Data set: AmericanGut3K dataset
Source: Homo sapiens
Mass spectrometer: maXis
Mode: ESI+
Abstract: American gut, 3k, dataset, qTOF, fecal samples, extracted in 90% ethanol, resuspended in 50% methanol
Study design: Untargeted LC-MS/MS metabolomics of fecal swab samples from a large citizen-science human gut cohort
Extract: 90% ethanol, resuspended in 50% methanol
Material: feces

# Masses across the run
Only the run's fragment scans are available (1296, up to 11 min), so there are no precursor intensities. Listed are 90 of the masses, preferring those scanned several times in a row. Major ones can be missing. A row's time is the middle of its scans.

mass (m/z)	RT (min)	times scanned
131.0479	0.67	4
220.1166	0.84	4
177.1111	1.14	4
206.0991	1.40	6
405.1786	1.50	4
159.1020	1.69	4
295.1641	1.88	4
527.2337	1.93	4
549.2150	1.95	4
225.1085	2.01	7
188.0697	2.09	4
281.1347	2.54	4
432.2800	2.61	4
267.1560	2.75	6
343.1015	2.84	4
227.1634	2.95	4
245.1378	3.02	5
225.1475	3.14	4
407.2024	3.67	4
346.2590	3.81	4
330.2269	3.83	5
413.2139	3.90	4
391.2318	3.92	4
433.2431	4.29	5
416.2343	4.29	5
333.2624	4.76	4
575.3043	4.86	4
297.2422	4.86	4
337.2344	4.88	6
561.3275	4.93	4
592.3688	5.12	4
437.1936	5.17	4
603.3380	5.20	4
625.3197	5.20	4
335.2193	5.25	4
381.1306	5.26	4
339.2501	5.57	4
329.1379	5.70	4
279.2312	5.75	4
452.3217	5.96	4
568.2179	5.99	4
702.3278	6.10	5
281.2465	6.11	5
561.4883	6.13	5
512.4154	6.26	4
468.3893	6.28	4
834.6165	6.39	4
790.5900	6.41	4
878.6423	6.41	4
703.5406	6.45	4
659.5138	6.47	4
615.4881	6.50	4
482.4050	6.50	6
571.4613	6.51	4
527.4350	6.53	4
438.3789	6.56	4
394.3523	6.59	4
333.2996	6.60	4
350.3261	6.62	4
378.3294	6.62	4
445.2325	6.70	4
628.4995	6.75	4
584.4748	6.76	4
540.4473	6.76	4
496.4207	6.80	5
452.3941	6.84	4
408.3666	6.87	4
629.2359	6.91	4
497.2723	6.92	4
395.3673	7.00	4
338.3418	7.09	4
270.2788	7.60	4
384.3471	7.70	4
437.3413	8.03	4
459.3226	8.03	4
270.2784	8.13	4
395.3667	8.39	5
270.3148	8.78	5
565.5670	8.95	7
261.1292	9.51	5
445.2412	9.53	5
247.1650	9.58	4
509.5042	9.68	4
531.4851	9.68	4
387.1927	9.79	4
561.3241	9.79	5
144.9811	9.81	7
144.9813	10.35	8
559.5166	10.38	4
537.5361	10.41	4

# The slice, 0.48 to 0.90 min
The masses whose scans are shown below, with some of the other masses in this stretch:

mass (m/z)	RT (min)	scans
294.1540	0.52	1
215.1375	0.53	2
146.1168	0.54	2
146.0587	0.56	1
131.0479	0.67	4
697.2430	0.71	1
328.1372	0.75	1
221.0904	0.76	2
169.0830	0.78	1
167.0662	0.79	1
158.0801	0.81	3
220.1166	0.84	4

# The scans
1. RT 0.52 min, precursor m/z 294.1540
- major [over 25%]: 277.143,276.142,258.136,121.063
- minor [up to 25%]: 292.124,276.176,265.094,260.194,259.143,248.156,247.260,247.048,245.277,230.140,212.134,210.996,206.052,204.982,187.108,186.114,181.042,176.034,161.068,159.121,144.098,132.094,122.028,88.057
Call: Ion formula C12H24NO7+; adduct and structure open. A better scan would help confirm this.

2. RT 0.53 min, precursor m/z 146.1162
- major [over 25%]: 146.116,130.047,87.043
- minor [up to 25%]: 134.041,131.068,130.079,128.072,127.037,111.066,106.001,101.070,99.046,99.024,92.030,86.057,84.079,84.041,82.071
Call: Neutral losses: C3H9N to 87.043. Low-mass fragments fit 101.070 C4H9N2O+.

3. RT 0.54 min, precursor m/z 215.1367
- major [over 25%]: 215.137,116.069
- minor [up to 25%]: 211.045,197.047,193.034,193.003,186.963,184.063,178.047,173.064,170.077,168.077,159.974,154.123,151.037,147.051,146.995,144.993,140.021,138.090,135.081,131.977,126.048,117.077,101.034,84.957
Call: Unassigned.

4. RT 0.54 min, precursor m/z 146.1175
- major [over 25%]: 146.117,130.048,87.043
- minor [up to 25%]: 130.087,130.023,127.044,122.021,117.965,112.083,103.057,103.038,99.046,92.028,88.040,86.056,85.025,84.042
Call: Ion formula C7H16NO2+; adduct and structure open.

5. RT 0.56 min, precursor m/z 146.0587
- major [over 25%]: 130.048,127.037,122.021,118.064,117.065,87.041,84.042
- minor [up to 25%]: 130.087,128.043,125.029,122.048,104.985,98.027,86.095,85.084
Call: Neutral losses: CO to 118.064.

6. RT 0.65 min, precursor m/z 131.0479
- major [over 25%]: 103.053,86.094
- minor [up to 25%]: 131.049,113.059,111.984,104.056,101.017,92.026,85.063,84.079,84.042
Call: Neutral losses: CO to 103.053. Low-mass fragments fit 103.053 C8H7+.

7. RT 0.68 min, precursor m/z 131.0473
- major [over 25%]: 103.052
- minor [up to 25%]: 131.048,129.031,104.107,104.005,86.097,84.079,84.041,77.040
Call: Neutral losses: CO to 103.052.

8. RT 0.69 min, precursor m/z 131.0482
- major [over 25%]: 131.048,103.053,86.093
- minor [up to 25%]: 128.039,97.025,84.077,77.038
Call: Tentative composition C9H7O+. A better scan would help confirm this.
Fragment ions:
131.048: C9H7O+ precursor
103.053: C8H7+ (loss of CO)
77.038: C6H5+ (loss of C3H2O)
Structure candidates for C9H8O2 [M+H-H2O]+, most likely first:
Cinnamic acid, O=C(O)C=Cc1ccccc1 0.24
other 0.76

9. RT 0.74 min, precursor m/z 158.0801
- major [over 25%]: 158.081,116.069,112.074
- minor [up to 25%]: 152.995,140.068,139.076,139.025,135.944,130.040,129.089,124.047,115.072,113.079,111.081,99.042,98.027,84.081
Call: Ion formula C7H12NO3+; adduct and structure open. A better scan would help confirm this.

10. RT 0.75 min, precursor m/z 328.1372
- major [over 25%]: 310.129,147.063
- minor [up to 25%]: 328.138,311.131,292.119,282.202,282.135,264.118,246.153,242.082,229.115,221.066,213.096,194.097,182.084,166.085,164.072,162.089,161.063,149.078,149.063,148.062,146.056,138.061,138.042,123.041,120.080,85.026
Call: Likely formula C15H21NO7 ([M+H]+, ion C15H22NO7+). A better scan would help confirm this.
Fragment ions:
328.138: C15H22NO7+ precursor
310.129: C15H20NO6+ (loss of H2O)
292.119: C15H18NO5+ (loss of 2 H2O)
282.135: C14H20NO5+ (loss of CH2O2)
242.082: C14H12NO3+
221.066: C8H13O7+
213.096: C7H17O7+
194.097: C14H12N+
120.080: C8H10N+

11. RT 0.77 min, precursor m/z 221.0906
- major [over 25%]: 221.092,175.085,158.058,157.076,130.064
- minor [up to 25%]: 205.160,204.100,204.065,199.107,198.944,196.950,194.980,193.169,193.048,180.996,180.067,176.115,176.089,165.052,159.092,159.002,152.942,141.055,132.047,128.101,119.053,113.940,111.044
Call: Neutral losses: CH2O2 to 175.085. Low-mass fragments fit 141.055 C7H9O3+, 130.064 C9H8N+. Possible markers: 130.064 (indole methylene).

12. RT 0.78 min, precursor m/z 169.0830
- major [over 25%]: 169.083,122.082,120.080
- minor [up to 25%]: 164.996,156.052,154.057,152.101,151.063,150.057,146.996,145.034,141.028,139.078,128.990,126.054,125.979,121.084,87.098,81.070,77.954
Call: Tentative composition C5H9N6O+. Another ion of the same compound would help confirm this.

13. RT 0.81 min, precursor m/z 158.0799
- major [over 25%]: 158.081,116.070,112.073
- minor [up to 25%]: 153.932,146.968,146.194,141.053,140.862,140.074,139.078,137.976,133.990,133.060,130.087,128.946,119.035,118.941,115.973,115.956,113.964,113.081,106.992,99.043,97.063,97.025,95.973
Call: Ion formula C7H12NO3+; adduct and structure open. A better scan would help confirm this.

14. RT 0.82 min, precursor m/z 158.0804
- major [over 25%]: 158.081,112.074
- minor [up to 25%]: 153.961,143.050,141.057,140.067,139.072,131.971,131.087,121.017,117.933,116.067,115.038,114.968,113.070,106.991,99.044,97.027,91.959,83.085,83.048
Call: Ion formula C7H12NO3+; adduct and structure open.

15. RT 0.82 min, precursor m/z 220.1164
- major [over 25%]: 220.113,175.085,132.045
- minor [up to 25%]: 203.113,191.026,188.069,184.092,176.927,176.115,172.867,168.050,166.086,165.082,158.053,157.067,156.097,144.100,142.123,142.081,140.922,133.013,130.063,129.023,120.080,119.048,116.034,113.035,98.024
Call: Tentative composition C9H18NO5+. A better scan would help confirm this.

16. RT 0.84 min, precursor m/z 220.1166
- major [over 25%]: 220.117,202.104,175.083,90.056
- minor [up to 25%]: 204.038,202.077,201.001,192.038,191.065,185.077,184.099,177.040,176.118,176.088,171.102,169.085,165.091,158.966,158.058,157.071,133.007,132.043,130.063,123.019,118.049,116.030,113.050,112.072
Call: Tentative composition C9H18NO5+. A better scan would help confirm this.

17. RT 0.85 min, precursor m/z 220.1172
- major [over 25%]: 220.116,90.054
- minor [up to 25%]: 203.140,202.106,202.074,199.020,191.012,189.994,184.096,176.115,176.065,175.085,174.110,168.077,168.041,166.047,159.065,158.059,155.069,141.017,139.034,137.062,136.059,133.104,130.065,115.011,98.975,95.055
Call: Tentatively pantothenic acid, CC(C)(CO)C(O)C(=O)NCCC(=O)O (C9H17NO5, [M+H]+).

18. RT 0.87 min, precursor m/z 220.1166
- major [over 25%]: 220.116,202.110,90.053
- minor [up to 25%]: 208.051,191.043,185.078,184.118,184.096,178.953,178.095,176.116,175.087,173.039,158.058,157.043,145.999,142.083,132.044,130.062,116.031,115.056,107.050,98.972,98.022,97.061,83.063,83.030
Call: Tentative composition C9H18NO5+.

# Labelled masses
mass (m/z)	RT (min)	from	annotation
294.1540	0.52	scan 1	probably C12H24NO7+
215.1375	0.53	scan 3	no label
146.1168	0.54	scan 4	probably C7H16NO2+
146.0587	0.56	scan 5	no label
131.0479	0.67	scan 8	tentatively C9H7O+
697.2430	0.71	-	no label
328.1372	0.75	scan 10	probably C15H21NO7 [M+H]+
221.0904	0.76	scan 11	no label
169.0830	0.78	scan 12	tentatively C5H9N6O+
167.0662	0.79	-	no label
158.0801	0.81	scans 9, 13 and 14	probably C7H12NO3+
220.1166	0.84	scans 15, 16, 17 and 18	tentatively pantothenic acid, C9H17NO5 [M+H]+